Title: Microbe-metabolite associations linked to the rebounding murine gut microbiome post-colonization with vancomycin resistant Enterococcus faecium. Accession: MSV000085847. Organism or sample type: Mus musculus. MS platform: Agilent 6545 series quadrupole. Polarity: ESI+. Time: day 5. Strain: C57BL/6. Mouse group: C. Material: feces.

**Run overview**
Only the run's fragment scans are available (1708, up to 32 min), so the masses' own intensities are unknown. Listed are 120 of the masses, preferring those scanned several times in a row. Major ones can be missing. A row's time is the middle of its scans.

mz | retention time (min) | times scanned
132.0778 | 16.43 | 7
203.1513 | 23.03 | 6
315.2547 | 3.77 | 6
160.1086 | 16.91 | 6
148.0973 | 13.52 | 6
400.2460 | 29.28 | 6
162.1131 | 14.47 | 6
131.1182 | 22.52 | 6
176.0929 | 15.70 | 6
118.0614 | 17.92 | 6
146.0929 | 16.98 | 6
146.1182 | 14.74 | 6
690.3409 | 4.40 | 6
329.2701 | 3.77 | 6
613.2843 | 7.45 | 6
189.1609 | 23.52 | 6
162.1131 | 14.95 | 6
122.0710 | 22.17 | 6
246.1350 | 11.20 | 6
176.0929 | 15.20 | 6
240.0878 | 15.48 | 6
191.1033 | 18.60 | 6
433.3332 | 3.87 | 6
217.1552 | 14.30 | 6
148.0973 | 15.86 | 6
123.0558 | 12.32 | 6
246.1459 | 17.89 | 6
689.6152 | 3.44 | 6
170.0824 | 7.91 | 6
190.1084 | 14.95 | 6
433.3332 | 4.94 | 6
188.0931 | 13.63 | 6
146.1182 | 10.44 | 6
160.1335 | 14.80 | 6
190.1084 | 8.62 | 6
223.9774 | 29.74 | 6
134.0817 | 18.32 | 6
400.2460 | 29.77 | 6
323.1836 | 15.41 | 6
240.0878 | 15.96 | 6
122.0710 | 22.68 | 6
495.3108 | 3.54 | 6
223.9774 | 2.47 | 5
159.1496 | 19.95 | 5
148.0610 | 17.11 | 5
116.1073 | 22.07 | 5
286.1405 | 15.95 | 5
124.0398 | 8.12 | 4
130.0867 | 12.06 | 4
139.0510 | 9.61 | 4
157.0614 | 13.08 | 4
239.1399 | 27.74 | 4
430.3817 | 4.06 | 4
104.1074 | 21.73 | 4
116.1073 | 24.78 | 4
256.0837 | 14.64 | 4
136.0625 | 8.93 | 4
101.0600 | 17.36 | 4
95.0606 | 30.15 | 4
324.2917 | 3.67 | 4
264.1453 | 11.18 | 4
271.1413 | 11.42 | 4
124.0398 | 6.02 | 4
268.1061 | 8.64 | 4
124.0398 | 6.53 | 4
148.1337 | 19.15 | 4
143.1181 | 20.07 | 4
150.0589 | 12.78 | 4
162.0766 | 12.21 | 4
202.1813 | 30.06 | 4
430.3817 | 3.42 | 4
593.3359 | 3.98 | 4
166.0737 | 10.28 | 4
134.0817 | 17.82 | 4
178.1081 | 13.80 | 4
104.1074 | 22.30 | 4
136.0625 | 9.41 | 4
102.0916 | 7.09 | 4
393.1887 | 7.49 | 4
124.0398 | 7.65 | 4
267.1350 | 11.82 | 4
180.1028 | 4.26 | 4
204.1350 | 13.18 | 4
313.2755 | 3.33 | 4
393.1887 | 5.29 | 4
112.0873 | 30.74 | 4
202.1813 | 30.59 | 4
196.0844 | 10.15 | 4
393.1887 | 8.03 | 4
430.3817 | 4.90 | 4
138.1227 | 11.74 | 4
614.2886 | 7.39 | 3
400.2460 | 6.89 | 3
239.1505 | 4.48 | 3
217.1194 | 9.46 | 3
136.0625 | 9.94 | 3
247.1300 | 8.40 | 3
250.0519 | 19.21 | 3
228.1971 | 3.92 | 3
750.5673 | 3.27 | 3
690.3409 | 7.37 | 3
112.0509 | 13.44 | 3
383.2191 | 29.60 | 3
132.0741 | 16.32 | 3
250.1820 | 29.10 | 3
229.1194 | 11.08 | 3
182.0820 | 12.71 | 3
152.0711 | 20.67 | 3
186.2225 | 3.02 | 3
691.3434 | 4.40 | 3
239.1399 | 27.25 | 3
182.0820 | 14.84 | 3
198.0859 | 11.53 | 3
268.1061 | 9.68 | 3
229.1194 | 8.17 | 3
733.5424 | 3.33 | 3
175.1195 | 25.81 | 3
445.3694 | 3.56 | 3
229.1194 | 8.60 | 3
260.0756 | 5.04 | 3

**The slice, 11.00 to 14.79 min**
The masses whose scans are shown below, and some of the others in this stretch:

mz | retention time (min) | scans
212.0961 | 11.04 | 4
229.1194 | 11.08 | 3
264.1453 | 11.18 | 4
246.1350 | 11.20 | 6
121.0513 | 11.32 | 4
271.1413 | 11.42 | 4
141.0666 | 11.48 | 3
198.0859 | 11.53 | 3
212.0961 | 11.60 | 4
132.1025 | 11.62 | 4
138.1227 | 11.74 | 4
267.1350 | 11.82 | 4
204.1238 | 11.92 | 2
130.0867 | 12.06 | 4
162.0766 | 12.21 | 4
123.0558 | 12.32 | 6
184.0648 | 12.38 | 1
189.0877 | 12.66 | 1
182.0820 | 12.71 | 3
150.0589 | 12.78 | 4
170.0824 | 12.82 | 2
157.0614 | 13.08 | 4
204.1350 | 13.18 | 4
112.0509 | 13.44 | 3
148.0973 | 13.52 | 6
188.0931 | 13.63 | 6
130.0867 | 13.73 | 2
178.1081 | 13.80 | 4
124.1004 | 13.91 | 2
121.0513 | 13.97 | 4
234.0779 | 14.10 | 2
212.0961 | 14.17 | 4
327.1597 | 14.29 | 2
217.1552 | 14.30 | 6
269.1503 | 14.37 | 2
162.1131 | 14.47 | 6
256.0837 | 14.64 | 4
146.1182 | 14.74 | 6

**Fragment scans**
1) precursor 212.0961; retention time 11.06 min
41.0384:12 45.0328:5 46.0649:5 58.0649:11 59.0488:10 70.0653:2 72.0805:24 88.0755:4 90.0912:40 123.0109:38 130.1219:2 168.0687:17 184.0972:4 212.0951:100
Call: Ion formula C7H18NO4S+; adduct and structure open. (p = 1.00). Likely class: Organic sulfonic acids and derivatives.
Fragment ions:
- 41.0384 = C3H5+
- 45.0328 = C2H5O+
- 46.0649 = C2H8N+
- 58.0649 = C3H8N+
- 59.0488 = C3H7O+
- 70.0653 = C4H8N+
- 72.0805 = C4H10N+
- 88.0755 = C4H10NO+
- 90.0912 = C4H12NO+
- 123.0109 = C3H7O3S+
- 168.0687 = C5H14NO3S+
- 212.0951 = precursor

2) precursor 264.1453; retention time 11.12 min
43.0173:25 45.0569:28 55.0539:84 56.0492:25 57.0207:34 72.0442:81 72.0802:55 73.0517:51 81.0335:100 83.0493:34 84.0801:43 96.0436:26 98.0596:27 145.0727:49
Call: Ion formula probably C11H22NO6+. (p = 0.54).
Fragment ions:
- 43.0173 = C2H3O+
- 55.0539 = C4H7+
- 56.0492 = C3H6N+
- 72.0442 = C3H6NO+
- 72.0802 = C4H10N+
- 81.0335 = C5H5O+
- 83.0493 = C5H7O+
- 84.0801 = C5H10N+
- 96.0436 = C5H6NO+
- 98.0596 = C5H8NO+

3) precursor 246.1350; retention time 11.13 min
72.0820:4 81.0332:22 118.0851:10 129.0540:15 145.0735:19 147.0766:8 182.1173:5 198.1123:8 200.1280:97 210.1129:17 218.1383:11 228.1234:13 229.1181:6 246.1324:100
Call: Ion formula probably C11H20NO5+. (p = 0.80). Likely class: Carboxylic acids and derivatives.
Fragment ions:
- 81.0332 = C5H5O+
- 118.0851 = C5H12NO2+
- 129.0540 = C6H9O3+
- 182.1173 = C10H16NO2+
- 198.1123 = C10H16NO3+
- 200.1280 = C10H18NO3+
- 210.1129 = C11H16NO3+
- 218.1383 = C10H20NO4+
- 228.1234 = C11H18NO4+
- 246.1324 = precursor

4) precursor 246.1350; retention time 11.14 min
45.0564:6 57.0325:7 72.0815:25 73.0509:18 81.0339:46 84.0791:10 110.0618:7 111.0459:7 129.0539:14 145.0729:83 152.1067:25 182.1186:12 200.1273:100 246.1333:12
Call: C11H20NO5+; most likely C11H19NO5 as [M+H]+. No structure assigned. (p = 0.76). Likely class: Carboxylic acids and derivatives.
Fragment ions:
- 57.0325 = C3H5O+
- 72.0815 = C4H10N+
- 81.0339 = C5H5O+
- 129.0539 = C6H9O3+
- 152.1067 = C9H14NO+
- 200.1273 = C10H18NO3+
- 246.1333 = precursor

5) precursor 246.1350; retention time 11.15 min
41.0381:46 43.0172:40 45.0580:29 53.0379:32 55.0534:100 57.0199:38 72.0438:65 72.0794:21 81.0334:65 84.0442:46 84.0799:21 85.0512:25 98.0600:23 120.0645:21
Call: C11H20NO5+; most likely C11H19NO5 as [M+H]+. No structure assigned. (p = 0.73). Likely class: Carboxylic acids and derivatives. This scan alone may not settle the call.
Fragment ions:
- 41.0381 = C3H5+
- 43.0172 = C2H3O+
- 53.0379 = C4H5+
- 55.0534 = C4H7+
- 72.0438 = C3H6NO+
- 81.0334 = C5H5O+
- 84.0442 = C4H6NO+
- 84.0799 = C5H10N+
- 98.0600 = C5H8NO+
- 120.0645 = C4H10NO3+

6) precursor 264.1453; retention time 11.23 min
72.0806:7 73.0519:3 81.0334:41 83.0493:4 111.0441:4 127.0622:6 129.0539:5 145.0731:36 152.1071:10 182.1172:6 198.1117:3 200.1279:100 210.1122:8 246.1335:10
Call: C11H22NO6+; most likely C11H21NO6 as [M+H]+. No structure assigned. (p = 0.98). Likely class: Carboxylic acids and derivatives.
Fragment ions:
- 72.0806 = C4H10N+
- 81.0334 = C5H5O+
- 83.0493 = C5H7O+
- 129.0539 = C6H9O3+
- 152.1071 = C9H14NO+
- 182.1172 = C10H16NO2+
- 200.1279 = C10H18NO3+
- 210.1122 = C11H16NO3+
- 246.1335 = C11H20NO5+

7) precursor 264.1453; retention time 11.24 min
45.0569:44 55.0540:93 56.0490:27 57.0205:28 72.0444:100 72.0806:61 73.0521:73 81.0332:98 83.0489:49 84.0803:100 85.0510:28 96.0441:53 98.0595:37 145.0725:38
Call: Ion formula probably C11H22NO6+. (p = 0.54).
Fragment ions:
- 55.0540 = C4H7+
- 56.0490 = C3H6N+
- 72.0444 = C3H6NO+
- 72.0806 = C4H10N+
- 81.0332 = C5H5O+
- 83.0489 = C5H7O+
- 84.0803 = C5H10N+
- 96.0441 = C5H6NO+
- 98.0595 = C5H8NO+

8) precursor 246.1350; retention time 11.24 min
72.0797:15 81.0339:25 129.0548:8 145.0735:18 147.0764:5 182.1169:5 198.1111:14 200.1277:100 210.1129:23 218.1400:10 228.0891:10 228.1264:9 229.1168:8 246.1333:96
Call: Comes out with scan 6, and the two masses fit one molecule, C11H21NO6, as [M+H]+ there and [M+H-H2O]+ here. The ion is then C11H20NO5+.
Fragment ions:
- 72.0797 = C4H10N+
- 81.0339 = C5H5O+
- 129.0548 = C6H9O3+
- 182.1169 = C10H16NO2+
- 198.1111 = C10H16NO3+
- 200.1277 = C10H18NO3+
- 210.1129 = C11H16NO3+
- 246.1333 = precursor

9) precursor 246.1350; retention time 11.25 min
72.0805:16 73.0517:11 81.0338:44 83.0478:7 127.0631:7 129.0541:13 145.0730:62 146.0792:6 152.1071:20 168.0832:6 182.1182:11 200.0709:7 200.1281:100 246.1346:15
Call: Appears at about the same time as scan 6, and the two masses fit one molecule, C11H21NO6, as [M+H]+ there and [M+H-H2O]+ here. The ion is then C11H20NO5+.
Fragment ions:
- 72.0805 = C4H10N+
- 81.0338 = C5H5O+
- 129.0541 = C6H9O3+
- 152.1071 = C9H14NO+
- 200.1281 = C10H18NO3+
- 246.1346 = precursor

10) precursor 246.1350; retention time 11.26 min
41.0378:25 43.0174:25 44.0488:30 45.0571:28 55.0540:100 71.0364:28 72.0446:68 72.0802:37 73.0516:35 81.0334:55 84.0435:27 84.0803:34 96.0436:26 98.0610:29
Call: Elutes with scan 6, and the two masses fit one molecule, C11H21NO6, as [M+H]+ there and [M+H-H2O]+ here. So this ion is probably C11H20NO5+.
Fragment ions:
- 41.0378 = C3H5+
- 43.0174 = C2H3O+
- 44.0488 = C2H6N+
- 55.0540 = C4H7+
- 72.0446 = C3H6NO+
- 72.0802 = C4H10N+
- 81.0334 = C5H5O+
- 84.0435 = C4H6NO+
- 84.0803 = C5H10N+
- 96.0436 = C5H6NO+

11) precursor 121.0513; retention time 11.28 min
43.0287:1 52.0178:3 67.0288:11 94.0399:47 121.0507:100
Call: Likely Purine, c1ncc2nc[nH]c2n1 (C5H4N4, [M+H]+). (p = 0.86).
Structure candidates for C5H4N4 [M+H]+, most likely first:
- Purine, c1ncc2nc[nH]c2n1, p=0.86
- not listed, p=0.14
Fragment ions:
- 52.0178 = C3H2N+
- 67.0288 = C3H3N2+
- 94.0399 = C4H4N3+
- 121.0507 = precursor

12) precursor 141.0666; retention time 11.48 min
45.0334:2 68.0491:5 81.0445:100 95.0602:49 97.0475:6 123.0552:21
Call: Likely imidazole propionate, O=C(O)CCc1c[nH]cn1 (C6H8N2O2, [M+H]+). (p = 0.71). Likely class: Azoles.
Structure candidates for C6H8N2O2 [M+H]+, most likely first:
- imidazole propionate, O=C(O)CCc1c[nH]cn1, p=0.71
- not listed, p=0.29
Fragment ions:
- 68.0491 = C4H6N+
- 81.0445 = C4H5N2+
- 95.0602 = C5H7N2+
- 123.0552 = C6H7N2O+

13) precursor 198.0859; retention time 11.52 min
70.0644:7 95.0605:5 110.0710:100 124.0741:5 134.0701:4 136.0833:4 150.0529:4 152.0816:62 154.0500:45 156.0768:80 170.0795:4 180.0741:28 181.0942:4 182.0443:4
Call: Precursor loses H2O to 180.0741. Small ions: 156.0768 C6H10N3O2+, 154.0500 C7H8NO3+, 152.0816 C7H10N3O+, 110.0710 C5H8N3+, 95.0605 C5H7N2+. Commonly read as 110.0710 (histidine immonium), though other structures fit.

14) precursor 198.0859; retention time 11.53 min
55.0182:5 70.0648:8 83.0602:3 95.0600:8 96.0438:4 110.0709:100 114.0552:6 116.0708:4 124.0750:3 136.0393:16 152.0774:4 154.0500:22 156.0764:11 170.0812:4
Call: Small ions: 156.0764 C6H10N3O2+, 154.0500 C7H8NO3+, 114.0552 C5H8NO2+, 110.0709 C5H8N3+, 95.0600 C5H7N2+, 70.0648 C4H8N+. Commonly read as 110.0709 (histidine immonium), though other structures fit.

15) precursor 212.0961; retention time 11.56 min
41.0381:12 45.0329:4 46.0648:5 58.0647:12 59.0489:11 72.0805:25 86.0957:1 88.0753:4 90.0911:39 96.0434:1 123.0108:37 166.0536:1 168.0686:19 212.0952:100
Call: Ion formula C7H18NO4S+; adduct and structure open. (p = 1.00). Likely class: Organic sulfonic acids and derivatives.
Fragment ions:
- 41.0381 = C3H5+
- 45.0329 = C2H5O+
- 46.0648 = C2H8N+
- 58.0647 = C3H8N+
- 59.0489 = C3H7O+
- 72.0805 = C4H10N+
- 88.0753 = C4H10NO+
- 90.0911 = C4H12NO+
- 123.0108 = C3H7O3S+
- 168.0686 = C5H14NO3S+
- 212.0952 = precursor

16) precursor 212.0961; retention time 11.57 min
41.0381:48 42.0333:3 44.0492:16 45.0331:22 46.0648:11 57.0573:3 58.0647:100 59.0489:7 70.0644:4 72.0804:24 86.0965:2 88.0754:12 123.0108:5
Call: Likely C[N+](C)(CCO)CCCS(=O)(=O)[O-] (C7H18NO4S, [M]+). (p = 0.81). Likely class: Organic sulfonic acids and derivatives.
Structure candidates for C7H17NO4S [M]+, most likely first:
- C[N+](C)(CCO)CCCS(=O)(=O)[O-], p=0.81
- not listed, p=0.19
Fragment ions:
- 41.0381 = C3H5+
- 44.0492 = C2H6N+
- 45.0331 = C2H5O+
- 46.0648 = C2H8N+
- 58.0647 = C3H8N+ dimethyliminium
- 59.0489 = C3H7O+
- 70.0644 = C4H8N+
- 72.0804 = C4H10N+
- 88.0754 = C4H10NO+
- 123.0108 = C3H7O3S+

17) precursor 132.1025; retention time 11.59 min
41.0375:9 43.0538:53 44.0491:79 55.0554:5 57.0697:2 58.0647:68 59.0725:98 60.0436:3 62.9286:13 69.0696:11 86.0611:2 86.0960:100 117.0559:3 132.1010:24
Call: [M+H]+ of C6H13NO2; a weak lead is Leucine, CC(C)CC(N)C(=O)O or something close to it. (p = 0.61). Likely class: Carboxylic acids and derivatives.
Fragment ions:
- 43.0538 = C3H7+
- 44.0491 = C2H6N+
- 58.0647 = C3H8N+
- 69.0696 = C5H9+
- 86.0960 = C5H12N+
- 132.1010 = precursor

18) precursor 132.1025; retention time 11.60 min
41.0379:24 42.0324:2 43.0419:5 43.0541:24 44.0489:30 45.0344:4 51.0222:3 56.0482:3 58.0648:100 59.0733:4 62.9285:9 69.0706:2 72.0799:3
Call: [M+H]+ of C6H13NO2; a weak lead is Leucine, CC(C)CC(N)C(=O)O or something close to it. (p = 0.69). Likely class: Carboxylic acids and derivatives.
Fragment ions:
- 41.0379 = C3H5+
- 43.0541 = C3H7+
- 44.0489 = C2H6N+
- 45.0344 = C2H5O+
- 58.0648 = C3H8N+

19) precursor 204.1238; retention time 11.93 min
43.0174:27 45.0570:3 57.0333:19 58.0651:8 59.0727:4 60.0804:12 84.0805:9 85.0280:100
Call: [M+H]+, C9H17NO4, C[N+](C)(C)CC(CC(=O)[O-])OC(C)=O, Acetylcarnitine [level 2] In shorthand, CAR 2:0. (Lipids and lipid-like molecules / Fatty Acyls).
Fragment ions:
- 43.0174 = C2H3O+
- 57.0333 = C3H5O+
- 58.0651 = C3H8N+ dimethyliminium
- 60.0804 = C3H10N+ protonated trimethylamine
- 84.0805 = C5H10N+
- 85.0280 = C4H5O2+ acylcarnitine marker

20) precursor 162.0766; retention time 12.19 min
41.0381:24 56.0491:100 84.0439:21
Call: C6H12NO4+; most likely C6H11NO4 as [M+H]+. No structure assigned. (p = 0.99). Likely class: Carboxylic acids and derivatives.
Structure candidates for C6H11NO4 [M+H]+, most likely first:
- Glutamic acid gamma methyl ester, COC(=O)CCC(N)C(=O)O, p=0.26
- methyl glutamate, COC(=O)C(N)CCC(=O)O, p=0.14
- not listed, p=0.60
Fragment ions:
- 41.0381 = C3H5+
- 56.0491 = C3H6N+
- 84.0439 = C4H6NO+

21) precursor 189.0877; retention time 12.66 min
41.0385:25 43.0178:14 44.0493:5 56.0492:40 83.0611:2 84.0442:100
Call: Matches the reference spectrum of Aceglutamide. Formula C7H12N2O4, ion [M+H]+, structure CC(O)=NC(CCC(=N)O)C(=O)O. Class: Carboxylic acids and derivatives.
Fragment ions:
- 41.0385 = C3H5+
- 43.0178 = C2H3O+
- 56.0492 = C3H6N+
- 83.0611 = C4H7N2+
- 84.0442 = C4H6NO+

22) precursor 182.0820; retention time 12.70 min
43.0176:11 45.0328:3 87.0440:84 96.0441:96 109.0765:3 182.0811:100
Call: C9H12NO3+; most likely C9H12NO3 as [M]+. No structure assigned. (p = 0.85).
Structure candidates for C9H12NO3 [M]+, most likely first:
- O=C(O)CCC[n+]1cccc(O)c1 (in silico), p=0.20
- not listed, p=0.80
Fragment ions:
- 43.0176 = C2H3O+
- 87.0440 = C4H7O2+
- 96.0441 = C5H6NO+
- 182.0811 = precursor

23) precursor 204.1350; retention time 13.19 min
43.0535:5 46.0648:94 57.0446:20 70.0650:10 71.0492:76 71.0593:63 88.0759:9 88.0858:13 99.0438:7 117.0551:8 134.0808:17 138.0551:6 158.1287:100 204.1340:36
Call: C8H18N3O3+; most likely C8H17N3O3 as [M+H]+. No structure assigned. (p = 0.99).
Fragment ions:
- 43.0535 = C3H7+
- 46.0648 = C2H8N+
- 57.0446 = C2H5N2+
- 70.0650 = C4H8N+
- 71.0492 = C4H7O+
- 71.0593 = C3H7N2+
- 88.0759 = C4H10NO+
- 88.0858 = C3H10N3+
- 99.0438 = C5H7O2+
- 117.0551 = C5H9O3+
- 134.0808 = C5H12NO3+
- 158.1287 = C7H16N3O+
- 204.1340 = precursor

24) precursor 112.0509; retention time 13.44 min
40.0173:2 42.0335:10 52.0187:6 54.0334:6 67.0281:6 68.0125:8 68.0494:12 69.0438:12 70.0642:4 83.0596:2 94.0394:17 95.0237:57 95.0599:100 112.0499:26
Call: Ion formula C4H6N3O+; adduct and structure open.

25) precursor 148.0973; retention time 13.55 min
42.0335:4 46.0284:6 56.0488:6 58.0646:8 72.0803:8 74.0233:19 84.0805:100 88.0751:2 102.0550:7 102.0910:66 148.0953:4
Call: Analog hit: threonine | CC(O)C(N)C(=O)O | [M+H]+ | delta +28.0313 | +C2H4. So [M+H]+ of C6H13NO3. Treat the relationship as a lead only.
Fragment ions:
- 46.0284 = CH4NO+
- 56.0488 = C3H6N+
- 72.0803 = C4H10N+
- 84.0805 = C5H10N+
- 88.0751 = C4H10NO+
- 102.0550 = C4H8NO2+
- 102.0910 = C5H12NO+
- 148.0953 = precursor

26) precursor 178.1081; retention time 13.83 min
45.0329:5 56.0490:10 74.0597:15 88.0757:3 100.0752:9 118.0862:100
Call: Likely 3-[bis(2-hydroxyethyl)amino]propanoic acid, O=C(O)CCN(CCO)CCO (C7H15NO4, [M+H]+). (p = 0.74). Likely class: Carboxylic acids and derivatives.
Structure candidates for C7H15NO4 [M+H]+, most likely first:
- 3-[bis(2-hydroxyethyl)amino]propanoic acid, O=C(O)CCN(CCO)CCO, p=0.74
- not listed, p=0.26
Fragment ions:
- 45.0329 = C2H5O+
- 56.0490 = C3H6N+
- 74.0597 = C3H8NO+
- 100.0752 = C5H10NO+
- 118.0862 = C5H12NO2+

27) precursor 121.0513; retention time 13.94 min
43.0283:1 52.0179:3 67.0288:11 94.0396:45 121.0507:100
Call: Likely Purine, c1ncc2nc[nH]c2n1 (C5H4N4, [M+H]+). (p = 0.86).
Structure candidates for C5H4N4 [M+H]+, most likely first:
- Purine, c1ncc2nc[nH]c2n1, p=0.86
- not listed, p=0.14
Fragment ions:
- 52.0179 = C3H2N+
- 67.0288 = C3H3N2+
- 94.0396 = C4H4N3+
- 121.0507 = precursor

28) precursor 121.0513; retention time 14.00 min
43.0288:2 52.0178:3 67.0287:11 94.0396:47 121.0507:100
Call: Likely Purine, c1ncc2nc[nH]c2n1 (C5H4N4, [M+H]+). (p = 0.86).
Structure candidates for C5H4N4 [M+H]+, most likely first:
- Purine, c1ncc2nc[nH]c2n1, p=0.86
- not listed, p=0.14
Fragment ions:
- 52.0178 = C3H2N+
- 67.0287 = C3H3N2+
- 94.0396 = C4H4N3+
- 121.0507 = precursor

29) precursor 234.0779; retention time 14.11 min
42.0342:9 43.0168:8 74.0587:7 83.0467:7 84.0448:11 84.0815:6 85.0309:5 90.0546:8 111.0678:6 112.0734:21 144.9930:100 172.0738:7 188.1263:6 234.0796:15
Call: C7H17NNaO4S+; most likely C7H17NO4S as [M+Na]+. No structure assigned. (p = 0.92). Likely class: Organic sulfonic acids and derivatives. This scan alone may not settle the call.
Structure candidates for C7H17NO4S [M+Na]+, most likely first:
- C[N+](C)(CCO)CCCS(=O)(=O)[O-], p=0.48
- not listed, p=0.52
Fragment ions:
- 42.0342 = C2H4N+
- 43.0168 = C2H3O+
- 83.0467 = C3H8NaO+
- 84.0448 = C4H6NO+
- 84.0815 = C5H10N+
- 90.0546 = C3H8NO2+
- 112.0734 = C4H11NNaO+
- 144.9930 = C3H6NaO3S+

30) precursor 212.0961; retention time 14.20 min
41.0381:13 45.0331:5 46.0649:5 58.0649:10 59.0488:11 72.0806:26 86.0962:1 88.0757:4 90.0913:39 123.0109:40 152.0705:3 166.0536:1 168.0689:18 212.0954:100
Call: Ion formula C7H18NO4S+; adduct and structure open. (p = 1.00). Likely class: Organic sulfonic acids and derivatives.
Fragment ions:
- 41.0381 = C3H5+
- 45.0331 = C2H5O+
- 46.0649 = C2H8N+
- 58.0649 = C3H8N+
- 59.0488 = C3H7O+
- 72.0806 = C4H10N+
- 88.0757 = C4H10NO+
- 90.0913 = C4H12NO+
- 123.0109 = C3H7O3S+
- 168.0689 = C5H14NO3S+
- 212.0954 = precursor

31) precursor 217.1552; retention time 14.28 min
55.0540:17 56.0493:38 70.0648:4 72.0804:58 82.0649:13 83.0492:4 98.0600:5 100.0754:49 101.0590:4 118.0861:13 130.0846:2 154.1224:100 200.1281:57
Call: Tentatively 2-(5-aminopentanoylamino)-3-methylbutanoic acid, CC(C)C(NC(=O)CCCCN)C(=O)O (C10H20N2O3, [M+H]+). (p = 0.62). Likely class: Carboxylic acids and derivatives.
Structure candidates for C10H20N2O3 [M+H]+, most likely first:
- 2-(5-aminopentanoylamino)-3-methylbutanoic acid, CC(C)C(NC(=O)CCCCN)C(=O)O, p=0.62
- 2-(5-aminopentanoylamino)pentanoic acid, CCCC(NC(=O)CCCCN)C(=O)O, p=0.05
- not listed, p=0.33
Fragment ions:
- 55.0540 = C4H7+
- 56.0493 = C3H6N+
- 72.0804 = C4H10N+
- 82.0649 = C5H8N+
- 98.0600 = C5H8NO+
- 100.0754 = C5H10NO+
- 118.0861 = C5H12NO2+
- 154.1224 = C9H16NO+
- 200.1281 = C10H18NO3+

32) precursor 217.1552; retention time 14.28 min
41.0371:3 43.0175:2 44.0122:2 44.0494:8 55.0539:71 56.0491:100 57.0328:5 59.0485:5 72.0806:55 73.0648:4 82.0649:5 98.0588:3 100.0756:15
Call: Tentatively 2-(5-aminopentanoylamino)-3-methylbutanoic acid, CC(C)C(NC(=O)CCCCN)C(=O)O (C10H20N2O3, [M+H]+). (p = 0.63).
Structure candidates for C10H20N2O3 [M+H]+, most likely first:
- 2-(5-aminopentanoylamino)-3-methylbutanoic acid, CC(C)C(NC(=O)CCCCN)C(=O)O, p=0.63
- 2-(5-aminopentanoylamino)pentanoic acid, CCCC(NC(=O)CCCCN)C(=O)O, p=0.04
- not listed, p=0.33
Fragment ions:
- 44.0494 = C2H6N+
- 55.0539 = C4H7+
- 56.0491 = C3H6N+
- 57.0328 = C3H5O+
- 59.0485 = C3H7O+
- 72.0806 = C4H10N+
- 73.0648 = C4H9O+
- 82.0649 = C5H8N+
- 100.0756 = C5H10NO+

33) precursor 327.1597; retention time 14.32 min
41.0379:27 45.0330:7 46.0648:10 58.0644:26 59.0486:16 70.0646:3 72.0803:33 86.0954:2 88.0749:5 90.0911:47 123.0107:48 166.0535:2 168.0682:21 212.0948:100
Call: Formula candidates: C12H27N2O6S+ 0.77. Top candidate: [M+H]+ of C12H26N2O6S. Under C12H27N2O6S+: fragment formulas: 212.0948 C7H18NO4S+, 168.0682 C5H14NO3S+, 123.0107 C3H7O3S+, 90.0911 C4H12NO+, 88.0749 C4H10NO+, 72.0803 C4H10N+, 59.0486 C3H7O+, 58.0644 C3H8N+, 46.0648 C2H8N+, 45.0330 C2H5O+, 41.0379 C3H5+.

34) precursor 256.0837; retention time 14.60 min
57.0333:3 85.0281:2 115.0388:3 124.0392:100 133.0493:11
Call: Ion formula C11H14NO6+; adduct and structure open. (p = 1.00). Likely class: Organooxygen compounds.
Structure candidates for C11H13NO6 [M]+, most likely first:
- ribosylnicotinic acid, O=C([O-])c1ccc[n+](C2OC(CO)C(O)C2O)c1, p=0.50
- not listed, p=0.50
Fragment ions:
- 124.0392 = C6H6NO2+
- 133.0493 = C5H9O4+

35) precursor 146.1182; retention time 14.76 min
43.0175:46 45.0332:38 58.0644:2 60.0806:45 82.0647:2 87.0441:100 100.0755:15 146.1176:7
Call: Putatively Deoxycarnitine (C7H16NO2, [M]+): C[N+](C)(C)CCCC(=O)O. (Fatty Acyls).
Fragment ions:
- 43.0175 = C2H3O+
- 45.0332 = C2H5O+
- 58.0644 = C3H8N+ dimethyliminium
- 60.0806 = C3H10N+ protonated trimethylamine
- 87.0441 = C4H7O2+
- 146.1176 = precursor

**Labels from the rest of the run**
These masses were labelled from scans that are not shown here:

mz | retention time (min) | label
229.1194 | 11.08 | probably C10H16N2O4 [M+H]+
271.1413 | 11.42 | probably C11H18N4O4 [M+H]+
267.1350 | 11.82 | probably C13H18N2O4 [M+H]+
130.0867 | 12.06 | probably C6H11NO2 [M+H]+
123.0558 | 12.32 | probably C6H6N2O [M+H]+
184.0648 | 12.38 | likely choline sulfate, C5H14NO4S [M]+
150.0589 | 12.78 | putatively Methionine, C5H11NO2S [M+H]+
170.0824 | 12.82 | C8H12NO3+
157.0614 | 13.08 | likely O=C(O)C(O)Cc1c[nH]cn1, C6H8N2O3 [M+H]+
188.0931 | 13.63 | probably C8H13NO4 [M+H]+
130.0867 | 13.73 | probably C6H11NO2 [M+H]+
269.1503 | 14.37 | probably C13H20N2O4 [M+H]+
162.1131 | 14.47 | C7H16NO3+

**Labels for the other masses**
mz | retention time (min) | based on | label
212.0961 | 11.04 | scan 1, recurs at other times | C7H18NO4S+ (perhaps background, or a peak's tail)
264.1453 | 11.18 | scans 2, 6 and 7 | probably C11H21NO6 [M+H]+
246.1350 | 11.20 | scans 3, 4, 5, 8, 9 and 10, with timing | probably [M+H-H2O]+ of the molecule that gives 264.1453 (C11H21NO6)
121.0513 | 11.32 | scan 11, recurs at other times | likely Purine, C5H4N4 [M+H]+ (perhaps background, or a peak's tail)
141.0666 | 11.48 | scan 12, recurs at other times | likely imidazole propionate, C6H8N2O2 [M+H]+ (perhaps background, or a peak's tail)
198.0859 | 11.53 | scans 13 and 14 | unknown
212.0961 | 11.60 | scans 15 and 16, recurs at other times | likely C[N+](C)(CCO)CCCS(=O)(=O)[O-], C7H18NO4S [M]+, usually a lab contaminant (perhaps background, or a peak's tail)
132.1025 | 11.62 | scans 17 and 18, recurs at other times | tentatively Leucine or an isomer, C6H13NO2 [M+H]+ (perhaps background, or a peak's tail)
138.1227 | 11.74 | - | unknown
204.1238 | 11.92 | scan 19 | putatively Acetylcarnitine, C9H17NO4 [M+H]+
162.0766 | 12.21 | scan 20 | probably C6H11NO4 [M+H]+
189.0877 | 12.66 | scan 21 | putatively Aceglutamide, C7H12N2O4 [M+H]+
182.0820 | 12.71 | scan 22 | probably C9H12NO3 [M]+
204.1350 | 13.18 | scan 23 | probably C8H17N3O3 [M+H]+
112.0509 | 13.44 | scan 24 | probably C4H6N3O+
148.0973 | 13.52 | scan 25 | probably C6H13NO3 [M+H]+
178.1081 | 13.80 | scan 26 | likely 3-[bis(2-hydroxyethyl)amino]propanoic acid, C7H15NO4 [M+H]+, usually a lab contaminant
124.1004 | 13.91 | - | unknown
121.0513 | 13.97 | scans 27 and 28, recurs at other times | likely Purine, C5H4N4 [M+H]+ (perhaps background, or a peak's tail)
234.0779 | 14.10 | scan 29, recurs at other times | probably C7H17NO4S [M+Na]+ (perhaps background, or a peak's tail)
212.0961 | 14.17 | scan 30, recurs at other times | C7H18NO4S+ (perhaps background, or a peak's tail)
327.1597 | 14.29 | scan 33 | unknown
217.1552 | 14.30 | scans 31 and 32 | tentatively 2-(5-aminopentanoylamino)-3-methylbutanoic acid, C10H20N2O3 [M+H]+
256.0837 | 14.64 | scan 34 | C11H14NO6+
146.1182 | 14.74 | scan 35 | putatively Deoxycarnitine, C7H16NO2 [M]+

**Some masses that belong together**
- At 11.18 min, 2 masses probably come from one molecule, C11H21NO6: 264.1453 [M+H]+ and 246.1350 [M+H-H2O]+.